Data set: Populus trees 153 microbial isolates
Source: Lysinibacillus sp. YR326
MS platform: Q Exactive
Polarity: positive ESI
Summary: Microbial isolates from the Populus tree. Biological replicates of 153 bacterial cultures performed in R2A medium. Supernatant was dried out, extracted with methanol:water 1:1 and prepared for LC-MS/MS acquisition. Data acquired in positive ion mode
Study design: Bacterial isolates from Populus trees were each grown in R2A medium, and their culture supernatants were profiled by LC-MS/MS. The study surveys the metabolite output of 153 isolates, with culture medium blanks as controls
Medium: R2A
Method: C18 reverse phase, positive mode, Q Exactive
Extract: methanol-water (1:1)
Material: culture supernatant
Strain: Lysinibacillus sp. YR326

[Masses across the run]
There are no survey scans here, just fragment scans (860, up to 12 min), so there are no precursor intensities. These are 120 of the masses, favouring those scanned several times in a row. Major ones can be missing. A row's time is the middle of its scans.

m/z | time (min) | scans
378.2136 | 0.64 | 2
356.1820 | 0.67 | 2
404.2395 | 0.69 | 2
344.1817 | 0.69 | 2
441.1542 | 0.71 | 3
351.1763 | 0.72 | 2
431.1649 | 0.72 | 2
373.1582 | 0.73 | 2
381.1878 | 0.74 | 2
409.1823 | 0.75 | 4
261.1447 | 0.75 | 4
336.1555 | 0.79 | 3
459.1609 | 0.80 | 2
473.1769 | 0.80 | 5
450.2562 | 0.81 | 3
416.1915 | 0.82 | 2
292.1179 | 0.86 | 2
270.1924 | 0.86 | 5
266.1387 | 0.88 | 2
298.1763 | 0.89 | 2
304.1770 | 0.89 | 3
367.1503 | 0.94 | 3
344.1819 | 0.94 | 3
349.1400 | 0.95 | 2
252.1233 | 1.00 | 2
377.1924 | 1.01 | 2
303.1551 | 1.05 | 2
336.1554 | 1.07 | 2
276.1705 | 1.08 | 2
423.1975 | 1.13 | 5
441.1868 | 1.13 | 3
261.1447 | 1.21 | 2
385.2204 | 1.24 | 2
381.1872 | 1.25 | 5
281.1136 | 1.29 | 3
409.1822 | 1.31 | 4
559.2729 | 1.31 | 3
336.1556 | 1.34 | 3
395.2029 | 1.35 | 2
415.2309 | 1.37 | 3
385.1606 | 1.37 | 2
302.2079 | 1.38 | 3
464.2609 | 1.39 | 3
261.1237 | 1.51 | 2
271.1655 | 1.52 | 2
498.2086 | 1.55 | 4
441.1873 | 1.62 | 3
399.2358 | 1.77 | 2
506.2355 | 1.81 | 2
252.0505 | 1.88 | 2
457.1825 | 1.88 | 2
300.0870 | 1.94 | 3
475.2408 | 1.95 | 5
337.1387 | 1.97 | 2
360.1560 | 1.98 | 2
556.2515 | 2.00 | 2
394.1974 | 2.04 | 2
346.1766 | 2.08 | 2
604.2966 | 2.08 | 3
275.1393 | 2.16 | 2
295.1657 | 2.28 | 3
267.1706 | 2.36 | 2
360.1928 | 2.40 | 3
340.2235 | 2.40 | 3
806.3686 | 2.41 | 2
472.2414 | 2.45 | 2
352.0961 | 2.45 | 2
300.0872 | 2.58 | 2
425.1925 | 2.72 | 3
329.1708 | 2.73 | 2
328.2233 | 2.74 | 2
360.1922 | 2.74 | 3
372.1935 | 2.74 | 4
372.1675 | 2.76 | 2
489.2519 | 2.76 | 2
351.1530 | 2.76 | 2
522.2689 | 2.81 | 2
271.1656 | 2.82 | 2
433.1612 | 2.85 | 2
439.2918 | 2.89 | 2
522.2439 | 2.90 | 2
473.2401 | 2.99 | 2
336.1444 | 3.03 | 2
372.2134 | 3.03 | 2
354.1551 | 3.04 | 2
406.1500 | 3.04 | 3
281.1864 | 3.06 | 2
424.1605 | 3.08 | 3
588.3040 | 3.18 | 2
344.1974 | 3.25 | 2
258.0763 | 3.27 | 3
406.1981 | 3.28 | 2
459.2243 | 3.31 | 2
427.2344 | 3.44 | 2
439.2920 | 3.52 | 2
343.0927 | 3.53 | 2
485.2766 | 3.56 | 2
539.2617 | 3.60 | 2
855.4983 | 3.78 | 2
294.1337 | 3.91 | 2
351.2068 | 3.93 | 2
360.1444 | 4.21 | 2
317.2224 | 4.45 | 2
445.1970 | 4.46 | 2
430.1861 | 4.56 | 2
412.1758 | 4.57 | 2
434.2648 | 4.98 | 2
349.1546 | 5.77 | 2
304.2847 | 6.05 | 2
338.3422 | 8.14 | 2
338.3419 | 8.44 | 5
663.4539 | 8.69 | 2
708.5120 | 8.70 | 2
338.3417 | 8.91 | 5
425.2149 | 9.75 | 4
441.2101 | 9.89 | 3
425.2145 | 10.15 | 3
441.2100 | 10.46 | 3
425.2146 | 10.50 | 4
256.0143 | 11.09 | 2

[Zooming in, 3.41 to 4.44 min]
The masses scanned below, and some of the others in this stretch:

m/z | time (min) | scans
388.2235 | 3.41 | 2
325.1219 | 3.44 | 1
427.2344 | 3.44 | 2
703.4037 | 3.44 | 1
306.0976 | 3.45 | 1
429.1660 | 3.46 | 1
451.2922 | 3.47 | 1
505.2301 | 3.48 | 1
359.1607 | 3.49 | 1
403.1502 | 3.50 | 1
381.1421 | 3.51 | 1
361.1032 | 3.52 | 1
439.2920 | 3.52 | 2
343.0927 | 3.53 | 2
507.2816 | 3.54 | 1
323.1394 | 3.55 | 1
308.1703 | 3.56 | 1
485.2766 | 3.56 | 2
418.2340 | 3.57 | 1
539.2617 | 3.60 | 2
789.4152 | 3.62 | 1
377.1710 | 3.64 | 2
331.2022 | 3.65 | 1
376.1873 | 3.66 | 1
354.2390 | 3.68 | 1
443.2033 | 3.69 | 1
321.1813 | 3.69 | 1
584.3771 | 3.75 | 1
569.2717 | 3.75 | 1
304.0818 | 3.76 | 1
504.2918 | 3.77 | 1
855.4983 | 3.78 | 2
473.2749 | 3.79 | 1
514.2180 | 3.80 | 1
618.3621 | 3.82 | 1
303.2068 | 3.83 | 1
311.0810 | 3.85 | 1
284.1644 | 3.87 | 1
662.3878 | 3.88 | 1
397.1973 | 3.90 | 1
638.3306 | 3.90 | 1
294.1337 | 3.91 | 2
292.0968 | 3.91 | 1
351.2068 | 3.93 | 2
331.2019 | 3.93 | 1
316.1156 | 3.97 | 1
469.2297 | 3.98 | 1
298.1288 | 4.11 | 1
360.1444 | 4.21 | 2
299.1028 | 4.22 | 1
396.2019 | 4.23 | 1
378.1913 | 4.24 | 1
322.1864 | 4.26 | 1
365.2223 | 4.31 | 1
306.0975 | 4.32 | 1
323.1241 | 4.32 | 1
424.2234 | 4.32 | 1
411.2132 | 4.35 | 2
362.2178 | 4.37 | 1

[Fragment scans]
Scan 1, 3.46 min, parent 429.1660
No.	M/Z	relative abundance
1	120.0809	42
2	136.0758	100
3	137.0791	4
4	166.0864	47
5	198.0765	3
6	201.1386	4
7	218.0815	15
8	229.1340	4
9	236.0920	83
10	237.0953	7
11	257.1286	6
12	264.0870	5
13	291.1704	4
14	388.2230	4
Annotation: C22H25N2O7+; most likely C22H24N2O7 as [M+H]+. No structure assigned. Class: Carboxylic acids and derivatives.
Chance of each structure for C22H24N2O7 [M+H]+: 24% O=C(O)CCC(=O)NC(Cc1ccc(O)cc1)C(=O)NC(Cc1ccccc1)C(=O)O (in silico); 76% none of these
Peaks: 136.0758: C8H10NO+; 166.0864: C9H12NO2+; 218.0815: C12H12NO3+; 236.0920: C12H14NO4+ (C10H11NO3 lost); 257.1286: C15H17N2O2+ (C7H8O5 lost); 264.0870: C13H14NO5+ (C9H11NO2 lost)

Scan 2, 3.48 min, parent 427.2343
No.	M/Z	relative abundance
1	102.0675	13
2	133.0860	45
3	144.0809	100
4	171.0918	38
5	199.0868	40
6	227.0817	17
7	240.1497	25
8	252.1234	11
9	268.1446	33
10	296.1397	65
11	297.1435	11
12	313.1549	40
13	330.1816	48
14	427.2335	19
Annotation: C23H31N4O4+; most likely C23H30N4O4 as [M+H]+. No structure assigned. Class: Carboxylic acids and derivatives.
Peaks: 144.0809: C10H10N+; 171.0918: C11H11N2+; 199.0868: C12H11N2O+; 227.0817: C13H11N2O2+; 240.1497: C15H18N3+ (C8H13NO4 lost); 252.1234: C13H18NO4+ (C10H13N3 lost); 268.1446: C16H18N3O+ (C7H13NO3 lost); 296.1397: C17H18N3O2+ (C6H13NO2 lost); 313.1549: C18H21N2O3+ (C5H10N2O lost); 330.1816: C18H24N3O3+ (C5H7NO lost); 427.2335: C23H31N4O4+ precursor

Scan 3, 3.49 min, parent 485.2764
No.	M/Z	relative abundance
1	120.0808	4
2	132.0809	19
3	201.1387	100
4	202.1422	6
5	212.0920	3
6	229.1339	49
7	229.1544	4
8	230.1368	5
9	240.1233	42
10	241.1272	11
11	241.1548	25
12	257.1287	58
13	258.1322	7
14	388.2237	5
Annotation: C26H37N4O5+; most likely C26H36N4O5 as [M+H]+. No structure assigned. Class: Carboxylic acids and derivatives.
Peaks: 132.0809: C9H10N+; 201.1387: C13H17N2+; 229.1339: C14H17N2O+; 240.1233: C12H18NO4+; 241.1548: C12H21N2O3+; 257.1287: C15H17N2O2+; 388.2237: C21H30N3O4+ (C5H7NO lost)

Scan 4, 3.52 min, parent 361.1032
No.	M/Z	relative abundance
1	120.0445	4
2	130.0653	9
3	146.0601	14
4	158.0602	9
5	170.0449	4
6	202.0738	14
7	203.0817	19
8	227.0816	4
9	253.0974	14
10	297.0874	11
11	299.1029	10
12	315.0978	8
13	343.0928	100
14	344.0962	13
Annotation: C17H17N2O7+; most likely C17H16N2O7 as [M+H]+. No structure assigned.
Peaks: 120.0445: C7H6NO+; 130.0653: C9H8N+; 146.0601: C9H8NO+; 158.0602: C10H8NO+; 170.0449: C7H8NO4+ (C10H9NO3 lost); 202.0738: C11H10N2O2+•; 203.0817: C11H11N2O2+ (C6H6O5 lost); 253.0974: C15H13N2O2+ (C2H4O5 lost); 297.0874: C16H13N2O4+ (CH2O2 + H2O lost); 299.1029: C16H15N2O4+ (CH2O3 lost); 315.0978: C16H15N2O5+ (CH2O2 lost); 343.0928: C17H15N2O6+ (H2O lost)

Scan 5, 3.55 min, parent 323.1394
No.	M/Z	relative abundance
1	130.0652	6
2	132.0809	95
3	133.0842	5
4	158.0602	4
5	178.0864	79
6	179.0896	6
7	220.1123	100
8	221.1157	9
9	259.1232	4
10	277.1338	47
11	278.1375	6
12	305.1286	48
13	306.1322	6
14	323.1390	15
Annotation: C19H19N2O3+; most likely C19H18N2O3 as [M+H]+. No structure assigned.
Chance of each structure for C19H18N2O3 [M+H]+: 19% O=C(CNC(Cc1ccccc1)C(=O)O)c1c[nH]c2ccccc12 (in silico); 81% none of these
Peaks: 130.0652: C9H8N+ (C10H11NO3 lost); 132.0809: C9H10N+ (C10H9NO3 lost); 158.0602: C10H8NO+ (C9H11NO2 lost); 178.0864: C10H12NO2+ (C9H7NO lost); 220.1123: C16H14N+ (C3H5NO3 lost); 277.1338: C18H17N2O+ (CH2O2 lost); 305.1286: C19H17N2O2+ (H2O lost); 323.1390: C19H19N2O3+ precursor

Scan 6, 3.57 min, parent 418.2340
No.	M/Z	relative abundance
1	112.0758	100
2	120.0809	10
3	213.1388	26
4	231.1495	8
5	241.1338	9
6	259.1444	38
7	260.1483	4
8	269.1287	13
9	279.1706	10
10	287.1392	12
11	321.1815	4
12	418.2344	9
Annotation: C22H32N3O5+; most likely C22H31N3O5 as [M+H]+. No structure assigned. Class: Carboxylic acids and derivatives.
Peaks: 112.0758: C6H10NO+; 213.1388: C14H17N2+; 231.1495: C14H19N2O+ (C8H13NO4 lost); 241.1338: C15H17N2O+ (C7H15NO4 lost); 259.1444: C15H19N2O2+ (C7H13NO3 lost); 269.1287: C16H17N2O2+ (C6H15NO3 lost); 279.1706: C15H23N2O3+ (C7H9NO2 lost); 287.1392: C16H19N2O3+ (C6H13NO2 lost); 321.1815: C17H25N2O4+ (C5H7NO lost); 418.2344: C22H32N3O5+ precursor

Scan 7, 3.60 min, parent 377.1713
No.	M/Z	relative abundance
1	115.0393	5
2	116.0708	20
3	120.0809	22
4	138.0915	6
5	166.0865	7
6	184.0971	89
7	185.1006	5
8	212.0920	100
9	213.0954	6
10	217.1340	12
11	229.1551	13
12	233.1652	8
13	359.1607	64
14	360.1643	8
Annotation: C19H25N2O6+; most likely C19H24N2O6 as [M+H]+. No structure assigned. Class: Carboxylic acids and derivatives.
Chance of each structure for C19H24N2O6 [M+H]+: 16% O=C(O)CCCC(=O)N1CCCC1C(=O)NC(Cc1ccccc1)C(=O)O (in silico); 84% none of these
Peaks: 115.0393: C5H7O3+; 116.0708: C5H10NO2+; 138.0915: C8H12NO+; 166.0865: C9H12NO2+; 184.0971: C9H14NO3+ (C10H11NO3 lost); 212.0920: C10H14NO4+ (C9H11NO2 lost); 217.1340: C13H17N2O+ (C6H8O5 lost); 229.1551: C11H21N2O3+ (C8H4O3 lost); 233.1652: C14H21N2O+ (C5H4O5 lost); 359.1607: C19H23N2O5+ (H2O lost)

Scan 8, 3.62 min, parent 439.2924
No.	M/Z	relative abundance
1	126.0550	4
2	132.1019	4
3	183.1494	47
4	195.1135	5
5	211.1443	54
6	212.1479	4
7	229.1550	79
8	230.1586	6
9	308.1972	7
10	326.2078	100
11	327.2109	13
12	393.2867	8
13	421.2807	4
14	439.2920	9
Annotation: C22H39N4O5+; most likely C22H38N4O5 as [M+H]+. No structure assigned. Class: Polypeptides.
Chance of each structure for C22H38N4O5 [M+H]+: 9% CC(C)CC(N)C(=O)N1CCCC1C(=O)N1CCCC1C(=O)NC(CC(C)C)C(=O)O; 7% CCC(C)C(N)C(=O)N1CCCC1C(=O)N1CCCC1C(=O)NC(CC(C)C)C(=O)O (in silico); 4% CCC(C)C(NC(=O)C1CCCN1C(=O)C1CCCN1C(=O)C(N)CC(C)C)C(=O)O (in silico); 4% CCC(C)C(N)C(=O)N1CCCC1C(=O)N1CCCC1C(=O)NC(C(=O)O)C(C)CC (in silico); 76% none of these
Peaks: 183.1494: C10H19N2O+; 195.1135: C10H15N2O2+; 211.1443: C11H19N2O2+; 229.1550: C11H21N2O3+; 308.1972: C16H26N3O3+ (C6H13NO2 lost); 326.2078: C16H28N3O4+ (C6H11NO lost); 393.2867: C21H37N4O3+ (CH2O2 lost); 439.2920: C22H39N4O5+ precursor

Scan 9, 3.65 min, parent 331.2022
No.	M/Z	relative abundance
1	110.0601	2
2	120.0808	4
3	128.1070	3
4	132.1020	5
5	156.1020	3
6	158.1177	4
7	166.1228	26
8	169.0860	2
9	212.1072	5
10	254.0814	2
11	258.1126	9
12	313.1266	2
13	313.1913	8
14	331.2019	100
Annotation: Best ion formula, uncertain: C19H27N2O3+.
Peaks: 110.0601: C6H8NO+; 128.1070: C7H14NO+; 132.1020: C6H14NO2+ (C13H13NO lost); 156.1020: C8H14NO2+ (C11H13NO lost); 158.1177: C8H16NO2+ (C11H11NO lost); 166.1228: C10H16NO+ (C9H11NO2 lost); 169.0860: C9H13O3+ (C10H14N2 lost); 212.1072: C14H14NO+ (C5H13NO2 lost); 258.1126: C15H16NO3+ (C4H11N lost); 313.1913: C19H25N2O2+ (H2O lost); 331.2019: C19H27N2O3+ precursor

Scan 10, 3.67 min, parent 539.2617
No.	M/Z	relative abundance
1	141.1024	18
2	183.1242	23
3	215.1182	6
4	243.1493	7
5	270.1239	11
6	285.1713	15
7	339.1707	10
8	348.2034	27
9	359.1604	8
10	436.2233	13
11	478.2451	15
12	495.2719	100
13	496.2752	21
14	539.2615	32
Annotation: C27H35N6O6+; most likely C27H34N6O6 as [M+H]+. No structure assigned. Class: Carboxylic acids and derivatives.
Peaks: 141.1024: C7H13N2O+; 183.1242: C8H15N4O+; 215.1182: C13H15N2O+; 243.1493: C15H19N2O+; 270.1239: C15H16N3O2+; 285.1713: C16H21N4O+; 339.1707: C20H23N2O3+; 348.2034: C17H26N5O3+ (C10H9NO3 lost); 436.2233: C25H30N3O4+ (C2H5N3O2 lost); 478.2451: C26H32N5O4+ (CH3NO2 lost); 495.2719: C26H35N6O4+ (CO2 lost); 539.2615: C27H35N6O6+ precursor

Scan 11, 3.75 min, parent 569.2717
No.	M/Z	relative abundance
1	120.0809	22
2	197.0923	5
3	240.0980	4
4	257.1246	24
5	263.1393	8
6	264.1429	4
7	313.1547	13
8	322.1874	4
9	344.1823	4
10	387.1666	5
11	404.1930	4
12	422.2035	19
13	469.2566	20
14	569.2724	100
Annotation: C28H37N6O7+; most likely C28H36N6O7 as [M+H]+. No structure assigned. Class: Polypeptides.
Peaks: 197.0923: C9H13N2O3+; 240.0980: C10H14N3O4+; 257.1246: C10H17N4O4+; 263.1393: C14H19N2O3+; 313.1547: C18H21N2O3+; 344.1823: C15H26N3O6+; 387.1666: C19H23N4O5+ (C9H14N2O2 lost); 404.1930: C19H26N5O5+ (C9H11NO2 lost); 422.2035: C19H28N5O6+ (C9H9NO lost); 469.2566: C24H33N6O4+ (C4H4O3 lost); 569.2724: C28H37N6O7+ precursor

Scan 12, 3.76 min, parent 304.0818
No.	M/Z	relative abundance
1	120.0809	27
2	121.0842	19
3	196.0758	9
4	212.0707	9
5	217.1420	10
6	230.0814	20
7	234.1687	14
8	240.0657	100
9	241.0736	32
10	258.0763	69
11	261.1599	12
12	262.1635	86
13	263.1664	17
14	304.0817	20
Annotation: C15H14NO6+; most likely C15H13NO6 as [M+H]+. No structure assigned.
Peaks: 196.0758: C13H10NO+ (C2H4O5 lost); 212.0707: C13H10NO2+ (C2H4O4 lost); 230.0814: C13H12NO3+ (C2H2O3 lost); 240.0657: C14H10NO3+ (CH2O2 + H2O lost); 241.0736: C14H11NO3+•; 258.0763: C14H12NO4+ (CH2O2 lost); 304.0817: C15H14NO6+ precursor

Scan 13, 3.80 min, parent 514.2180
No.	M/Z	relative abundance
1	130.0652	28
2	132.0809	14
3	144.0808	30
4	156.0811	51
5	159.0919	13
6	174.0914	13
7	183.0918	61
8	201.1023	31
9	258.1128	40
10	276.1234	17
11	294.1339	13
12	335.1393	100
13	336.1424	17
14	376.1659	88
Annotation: C26H32N3O8+; most likely C26H31N3O8 as [M+H]+. No structure assigned. Class: Carboxylic acids and derivatives.
Peaks: 130.0652: C9H8N+; 132.0809: C9H10N+; 144.0808: C10H10N+; 156.0811: C11H10N+; 159.0919: C10H11N2+; 174.0914: C11H12NO+; 183.0918: C12H11N2+; 201.1023: C12H13N2O+; 258.1128: C15H16NO3+; 276.1234: C15H18NO4+; 294.1339: C15H20NO5+; 335.1393: C20H19N2O3+ (C6H13NO5 lost); 376.1659: C22H22N3O3+ (C4H10O5 lost)

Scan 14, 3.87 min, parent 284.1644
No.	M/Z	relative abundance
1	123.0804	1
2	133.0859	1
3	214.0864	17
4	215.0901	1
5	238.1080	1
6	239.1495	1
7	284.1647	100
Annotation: C18H22NO2+; most likely C18H21NO2 as [M+H]+. No structure assigned.
Chance of each structure for C18H21NO2 [M+H]+: 39% (2-methyl-4-pyridinyl)-(4-pentoxyphenyl)methanone, CCCCCOc1ccc(C(=O)c2ccnc(C)c2)cc1; 61% none of these
Peaks: 123.0804: C8H11O+ (C10H11NO lost); 214.0864: C13H12NO2+ (C5H10 lost); 284.1647: C18H22NO2+ precursor

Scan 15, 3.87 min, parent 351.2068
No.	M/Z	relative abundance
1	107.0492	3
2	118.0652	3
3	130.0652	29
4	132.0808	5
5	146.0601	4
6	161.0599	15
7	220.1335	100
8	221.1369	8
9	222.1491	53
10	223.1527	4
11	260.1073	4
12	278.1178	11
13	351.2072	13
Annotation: C22H27N2O2+; most likely C22H26N2O2 as [M+H]+. No structure assigned.
Peaks: 130.0652: C9H8N+; 132.0808: C9H10N+; 161.0599: C10H9O2+ (C12H18N2 lost); 220.1335: C13H18NO2+ (C9H9N lost); 222.1491: C13H20NO2+ (C9H7N lost); 278.1178: C18H16NO2+ (C4H11N lost); 351.2072: C22H27N2O2+ precursor

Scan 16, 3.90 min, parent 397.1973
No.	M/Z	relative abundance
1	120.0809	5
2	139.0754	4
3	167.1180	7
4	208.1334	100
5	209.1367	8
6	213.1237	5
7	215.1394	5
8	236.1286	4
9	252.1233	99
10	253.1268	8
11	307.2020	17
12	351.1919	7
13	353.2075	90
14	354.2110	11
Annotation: C19H29N2O7+; most likely C19H28N2O7 as [M+H]+. No structure assigned. Class: Carboxylic acids and derivatives.
Peaks: 167.1180: C9H15N2O+; 208.1334: C12H18NO2+ (C7H11NO5 lost); 213.1237: C10H17N2O3+ (C9H12O4 lost); 215.1394: C10H19N2O3+ (C9H10O4 lost); 252.1233: C13H18NO4+ (C6H11NO3 lost); 307.2020: C17H27N2O3+ (C2H2O4 lost); 351.1919: C18H27N2O5+ (CH2O2 lost); 353.2075: C18H29N2O5+ (CO2 lost)

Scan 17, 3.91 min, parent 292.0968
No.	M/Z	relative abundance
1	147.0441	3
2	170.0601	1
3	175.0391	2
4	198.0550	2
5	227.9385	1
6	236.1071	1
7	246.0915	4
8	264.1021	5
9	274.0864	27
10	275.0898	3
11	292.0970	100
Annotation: C18H14NO3+; most likely C18H13NO3 as [M+H]+. No structure assigned.
Peaks: 147.0441: C9H7O2+ (C9H7NO lost); 175.0391: C10H7O3+ (C8H7N lost); 198.0550: C12H8NO2+ (C6H6O lost); 236.1071: C16H14NO+ (C2O2 lost); 246.0915: C17H12NO+ (CH2O2 lost); 264.1021: C17H14NO2+ (CO lost); 274.0864: C18H12NO2+ (H2O lost); 292.0970: C18H14NO3+ precursor

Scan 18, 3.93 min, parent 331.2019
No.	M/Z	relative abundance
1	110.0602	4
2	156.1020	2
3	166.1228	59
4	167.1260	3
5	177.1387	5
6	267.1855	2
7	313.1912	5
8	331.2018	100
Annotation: C19H27N2O3+; most likely C19H26N2O3 as [M+H]+. No structure assigned.
Peaks: 110.0602: C6H8NO+; 156.1020: C8H14NO2+ (C11H13NO lost); 166.1228: C10H16NO+ (C9H11NO2 lost); 177.1387: C11H17N2+ (C8H10O3 lost); 313.1912: C19H25N2O2+ (H2O lost); 331.2018: C19H27N2O3+ precursor

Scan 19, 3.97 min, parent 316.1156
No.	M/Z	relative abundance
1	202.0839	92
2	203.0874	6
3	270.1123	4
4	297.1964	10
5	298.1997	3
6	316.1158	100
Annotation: C15H19NNaO5+; most likely C15H19NO5 as [M+Na]+. No structure assigned.
Peaks: 202.0839: C10H13NNaO2+ (C5H6O3 lost); 316.1158: C15H19NNaO5+ precursor

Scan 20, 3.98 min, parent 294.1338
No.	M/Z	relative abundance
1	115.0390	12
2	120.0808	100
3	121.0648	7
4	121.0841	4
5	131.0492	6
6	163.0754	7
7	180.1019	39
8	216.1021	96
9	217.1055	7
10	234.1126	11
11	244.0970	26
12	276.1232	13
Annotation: Appears at about the same time as scan 19, and the two masses fit one molecule, C15H19NO5, as [M+Na]+ there and [M+H]+ here. So this ion is probably C15H20NO5+.
Chance of each structure for C15H19NO5 [M+H]+: 6% COC(=O)C(Cc1ccccc1)NC(=O)CC(C)C(=O)O; 5% COC(=O)C(Cc1ccccc1)NC(=O)CCCC(=O)O; 5% COC(=O)C(Cc1ccccc1)NC(=O)C(C)CC(=O)O; 84% none of these
Peaks: 115.0390: C5H7O3+ (C10H13NO2 lost); 121.0648: C8H9O+ (C7H11NO4 lost); 131.0492: C9H7O+ (C6H13NO4 lost); 163.0754: C10H11O2+ (C5H9NO3 lost); 180.1019: C10H14NO2+ (C5H6O3 lost); 216.1021: C13H14NO2+ (C2H6O3 lost); 234.1126: C13H16NO3+ (C2H4O2 lost); 244.0970: C14H14NO3+; 276.1232: C15H18NO4+ (H2O lost)

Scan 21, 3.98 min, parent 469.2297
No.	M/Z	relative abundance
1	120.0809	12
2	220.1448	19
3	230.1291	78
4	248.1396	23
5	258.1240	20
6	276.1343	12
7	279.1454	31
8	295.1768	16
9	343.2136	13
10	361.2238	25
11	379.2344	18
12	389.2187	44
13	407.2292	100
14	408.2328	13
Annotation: Ranked ion formulas (unconfirmed): C21H33N4O8+ 0.66. Top candidate: [M+H]+ of C21H32N4O8. If C21H33N4O8+: fragments: 407.2292 C20H31N4O5+, 379.2344 C19H31N4O4+, 343.2136 C19H27N4O2+, 295.1768 C14H23N4O3+, 279.1454 C13H19N4O3+, 276.1343 C14H18N3O3+, 258.1240 C14H16N3O2+, 248.1396 C13H18N3O2+, 230.1291 C13H16N3O+, 220.1448 C12H18N3O+.

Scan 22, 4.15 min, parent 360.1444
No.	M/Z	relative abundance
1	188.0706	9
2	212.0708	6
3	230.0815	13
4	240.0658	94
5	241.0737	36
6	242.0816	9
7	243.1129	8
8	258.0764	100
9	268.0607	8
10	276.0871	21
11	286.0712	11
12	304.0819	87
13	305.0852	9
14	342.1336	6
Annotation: C19H22NO6+; most likely C19H21NO6 as [M+H]+. No structure assigned.
Peaks: 188.0706: C11H10NO2+ (C8H12O4 lost); 212.0708: C13H10NO2+ (C6H12O4 lost); 230.0815: C13H12NO3+ (C6H10O3 lost); 240.0658: C14H10NO3+ (C5H12O3 lost); 241.0737: C14H11NO3+•; 242.0816: C14H12NO3+ (C5H10O3 lost); 258.0764: C14H12NO4+ (C5H10O2 lost); 276.0871: C14H14NO5+ (C5H8O lost); 286.0712: C15H12NO5+ (C4H10O lost); 304.0819: C15H14NO6+ (C4H8 lost); 342.1336: C19H20NO5+ (H2O lost)

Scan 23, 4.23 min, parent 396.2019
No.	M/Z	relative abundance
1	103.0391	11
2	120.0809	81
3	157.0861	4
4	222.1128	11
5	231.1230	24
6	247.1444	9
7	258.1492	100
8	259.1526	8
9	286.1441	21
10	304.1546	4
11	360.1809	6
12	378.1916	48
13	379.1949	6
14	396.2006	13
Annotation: C20H30NO7+; most likely C20H29NO7 as [M+H]+. No structure assigned. Class: Carboxylic acids and derivatives.
Peaks: 103.0391: C4H7O3+; 157.0861: C8H13O3+; 222.1128: C12H16NO3+ (C8H14O4 lost); 231.1230: C11H19O5+ (C9H11NO2 lost); 258.1492: C16H20NO2+ (C4H10O5 lost); 286.1441: C17H20NO3+; 304.1546: C17H22NO4+ (C3H8O3 lost); 360.1809: C20H26NO5+ (2 H2O lost); 378.1916: C20H28NO6+ (H2O lost); 396.2006: C20H30NO7+ precursor

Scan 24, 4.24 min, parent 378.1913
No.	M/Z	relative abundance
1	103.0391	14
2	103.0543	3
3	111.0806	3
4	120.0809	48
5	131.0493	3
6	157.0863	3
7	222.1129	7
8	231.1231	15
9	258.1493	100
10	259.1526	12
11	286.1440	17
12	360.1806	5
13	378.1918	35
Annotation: Elutes with scan 23, and together they fit one molecule, C20H29NO7, as [M+H]+ there and [M+H-H2O]+ here. The ion is then C20H28NO6+.
Peaks: 103.0391: C4H7O3+; 222.1129: C12H16NO3+ (C8H12O3 lost); 231.1231: C11H19O5+ (C9H9NO lost); 258.1493: C16H20NO2+ (C4H8O4 lost); 286.1440: C17H20NO3+ (C3H8O3 lost); 360.1806: C20H26NO5+ (H2O lost); 378.1918: C20H28NO6+ precursor

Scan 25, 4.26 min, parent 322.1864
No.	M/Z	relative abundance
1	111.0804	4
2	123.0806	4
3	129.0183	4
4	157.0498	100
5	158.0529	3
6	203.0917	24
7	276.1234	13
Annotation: C14H28NO7+; most likely C14H24O7 as [M+NH4]+. No structure assigned.
Peaks: 111.0804: C7H11O+; 129.0183: C5H5O4+; 157.0498: C7H9O4+; 203.0917: C9H15O5+ (C5H13NO2 lost)

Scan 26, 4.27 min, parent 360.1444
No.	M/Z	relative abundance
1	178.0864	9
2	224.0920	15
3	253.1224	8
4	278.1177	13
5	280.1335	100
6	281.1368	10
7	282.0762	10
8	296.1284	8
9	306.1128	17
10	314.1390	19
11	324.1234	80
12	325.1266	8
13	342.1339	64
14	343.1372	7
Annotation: C19H22NO6+; most likely C19H21NO6 as [M+H]+. No structure assigned.
Peaks: 178.0864: C10H12NO2+ (C9H10O4 lost); 224.0920: C11H14NO4+ (C8H8O2 lost); 253.1224: C17H17O2+ (C2H5NO4 lost); 278.1177: C18H16NO2+; 280.1335: C18H18NO2+ (CH4O4 lost); 282.0762: C16H12NO4+; 296.1284: C18H18NO3+ (CH2O2 + H2O lost); 306.1128: C19H16NO3+ (3 H2O lost); 314.1390: C18H20NO4+ (CH2O2 lost); 324.1234: C19H18NO4+ (2 H2O lost); 342.1339: C19H20NO5+ (H2O lost)

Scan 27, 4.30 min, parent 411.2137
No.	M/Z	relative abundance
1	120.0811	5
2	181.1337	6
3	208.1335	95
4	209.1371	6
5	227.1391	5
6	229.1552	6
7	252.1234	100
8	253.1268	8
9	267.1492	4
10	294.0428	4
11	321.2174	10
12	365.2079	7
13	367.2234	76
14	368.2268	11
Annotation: C20H31N2O7+; most likely C20H30N2O7 as [M+H]+. No structure assigned. Class: Carboxylic acids and derivatives.
Peaks: 181.1337: C10H17N2O+; 208.1335: C12H18NO2+; 227.1391: C11H19N2O3+ (C9H12O4 lost); 229.1552: C11H21N2O3+ (C9H10O4 lost); 252.1234: C13H18NO4+ (C7H13NO3 lost); 267.1492: C17H19N2O+; 321.2174: C18H29N2O3+ (C2H2O4 lost); 365.2079: C19H29N2O5+ (CH2O2 lost); 367.2234: C19H31N2O5+ (CO2 lost)

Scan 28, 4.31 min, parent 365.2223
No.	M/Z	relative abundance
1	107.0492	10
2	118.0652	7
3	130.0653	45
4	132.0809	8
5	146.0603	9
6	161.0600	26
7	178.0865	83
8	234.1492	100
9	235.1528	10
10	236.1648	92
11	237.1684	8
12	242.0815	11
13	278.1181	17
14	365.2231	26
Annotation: Best ion formula, uncertain: C23H29N2O2+.
Peaks: 107.0492: C7H7O+; 118.0652: C8H8N+; 130.0653: C9H8N+; 132.0809: C9H10N+; 146.0603: C9H8NO+; 161.0600: C10H9O2+; 178.0865: C10H12NO2+ (C13H17N lost); 234.1492: C14H20NO2+ (C9H9N lost); 236.1648: C14H22NO2+ (C9H7N lost); 278.1181: C18H16NO2+ (C5H13N lost); 365.2231: C23H29N2O2+ precursor

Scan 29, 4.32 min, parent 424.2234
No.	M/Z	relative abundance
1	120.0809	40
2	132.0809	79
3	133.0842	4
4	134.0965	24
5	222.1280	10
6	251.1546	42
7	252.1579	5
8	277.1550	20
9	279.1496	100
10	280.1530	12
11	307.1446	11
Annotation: C24H30N3O4+; most likely C24H29N3O4 as [M+H]+. No structure assigned. Class: Carboxylic acids and derivatives.
Peaks: 132.0809: C9H10N+; 134.0965: C9H12N+; 222.1280: C16H16N+; 251.1546: C17H19N2+ (C7H11NO4 lost); 277.1550: C15H21N2O3+ (C9H9NO lost); 279.1496: C18H19N2O+ (C6H11NO3 lost); 307.1446: C19H19N2O2+ (C5H11NO2 lost)

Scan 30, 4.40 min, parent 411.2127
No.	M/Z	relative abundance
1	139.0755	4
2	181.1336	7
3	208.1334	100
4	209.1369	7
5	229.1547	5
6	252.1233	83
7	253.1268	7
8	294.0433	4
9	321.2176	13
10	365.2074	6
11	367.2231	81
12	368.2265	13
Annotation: C20H31N2O7+; most likely C20H30N2O7 as [M+H]+. No structure assigned. Class: Carboxylic acids and derivatives.
Peaks: 139.0755: C8H11O2+; 181.1336: C10H17N2O+; 208.1334: C12H18NO2+; 229.1547: C11H21N2O3+ (C9H10O4 lost); 252.1233: C13H18NO4+ (C7H13NO3 lost); 321.2176: C18H29N2O3+ (C2H2O4 lost); 365.2074: C19H29N2O5+ (CH2O2 lost); 367.2231: C19H31N2O5+ (CO2 lost)

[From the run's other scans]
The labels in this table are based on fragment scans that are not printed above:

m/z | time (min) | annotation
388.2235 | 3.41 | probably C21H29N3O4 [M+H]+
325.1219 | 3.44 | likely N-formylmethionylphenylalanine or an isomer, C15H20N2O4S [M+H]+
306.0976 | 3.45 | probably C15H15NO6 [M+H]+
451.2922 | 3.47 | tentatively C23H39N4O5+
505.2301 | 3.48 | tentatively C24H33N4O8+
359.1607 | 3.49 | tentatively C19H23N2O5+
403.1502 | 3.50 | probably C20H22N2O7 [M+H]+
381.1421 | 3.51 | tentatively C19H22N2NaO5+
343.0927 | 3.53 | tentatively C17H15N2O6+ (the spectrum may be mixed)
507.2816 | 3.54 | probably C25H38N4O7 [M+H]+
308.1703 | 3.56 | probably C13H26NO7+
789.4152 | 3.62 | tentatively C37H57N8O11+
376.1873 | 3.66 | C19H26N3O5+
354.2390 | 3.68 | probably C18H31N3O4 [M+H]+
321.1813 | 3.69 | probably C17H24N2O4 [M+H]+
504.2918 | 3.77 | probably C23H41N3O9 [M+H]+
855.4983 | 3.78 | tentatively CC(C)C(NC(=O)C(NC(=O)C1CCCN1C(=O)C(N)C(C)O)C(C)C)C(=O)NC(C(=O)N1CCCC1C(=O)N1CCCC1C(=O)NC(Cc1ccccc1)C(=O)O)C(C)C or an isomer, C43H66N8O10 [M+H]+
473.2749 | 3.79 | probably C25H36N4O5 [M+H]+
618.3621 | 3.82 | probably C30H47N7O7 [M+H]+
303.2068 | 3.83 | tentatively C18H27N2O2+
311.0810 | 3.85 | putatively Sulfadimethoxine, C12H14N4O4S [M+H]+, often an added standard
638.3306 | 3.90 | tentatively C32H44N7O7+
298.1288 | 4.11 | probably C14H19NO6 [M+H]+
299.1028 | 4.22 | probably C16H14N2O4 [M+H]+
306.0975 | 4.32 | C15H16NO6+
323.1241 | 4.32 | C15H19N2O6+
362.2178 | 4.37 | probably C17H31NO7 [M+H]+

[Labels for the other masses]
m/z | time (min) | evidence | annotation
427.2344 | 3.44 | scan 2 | probably C23H30N4O4 [M+H]+
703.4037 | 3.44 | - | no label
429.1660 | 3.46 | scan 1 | probably C22H24N2O7 [M+H]+
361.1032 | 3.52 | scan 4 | probably C17H16N2O7 [M+H]+
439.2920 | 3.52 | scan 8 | probably C22H38N4O5 [M+H]+
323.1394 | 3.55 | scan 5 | probably C19H18N2O3 [M+H]+
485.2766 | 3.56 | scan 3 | probably C26H36N4O5 [M+H]+
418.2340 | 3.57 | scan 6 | probably C22H31N3O5 [M+H]+
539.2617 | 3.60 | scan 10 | probably C27H34N6O6 [M+H]+
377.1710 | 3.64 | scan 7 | probably C19H24N2O6 [M+H]+
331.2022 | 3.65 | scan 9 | tentatively C19H27N2O3+
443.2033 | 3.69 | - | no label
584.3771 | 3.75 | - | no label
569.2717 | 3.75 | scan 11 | probably C28H36N6O7 [M+H]+
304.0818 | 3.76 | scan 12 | probably C15H13NO6 [M+H]+
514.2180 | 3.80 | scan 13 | probably C26H31N3O8 [M+H]+
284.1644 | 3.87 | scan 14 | probably C18H21NO2 [M+H]+
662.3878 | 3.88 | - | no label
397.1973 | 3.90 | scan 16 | probably C19H28N2O7 [M+H]+
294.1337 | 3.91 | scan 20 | probably C15H19NO5 [M+H]+
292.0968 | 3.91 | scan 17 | probably C18H13NO3 [M+H]+
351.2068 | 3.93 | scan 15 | probably C22H26N2O2 [M+H]+
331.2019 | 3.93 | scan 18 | probably C19H26N2O3 [M+H]+
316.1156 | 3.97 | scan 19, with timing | probably [M+Na]+ of the molecule that gives 294.1337 (C15H19NO5)
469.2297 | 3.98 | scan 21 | no label
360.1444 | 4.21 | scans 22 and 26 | probably C19H21NO6 [M+H]+
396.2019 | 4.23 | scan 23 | probably C20H29NO7 [M+H]+
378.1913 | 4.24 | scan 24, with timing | probably [M+H-H2O]+ of the molecule that gives 396.2019 (C20H29NO7)
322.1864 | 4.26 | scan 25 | probably C14H24O7 [M+NH4]+
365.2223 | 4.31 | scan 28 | tentatively C23H29N2O2+
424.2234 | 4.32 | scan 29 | probably C24H29N3O4 [M+H]+
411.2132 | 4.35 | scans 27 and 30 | probably C20H30N2O7 [M+H]+

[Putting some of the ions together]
- At 3.91 min, 2 masses probably come from one molecule, C15H19NO5: 294.1337 [M+H]+ and 316.1156 [M+Na]+.
- At 4.23 min, 2 masses probably come from one molecule, C20H29NO7: 396.2019 [M+H]+ and 378.1913 [M+H-H2O]+.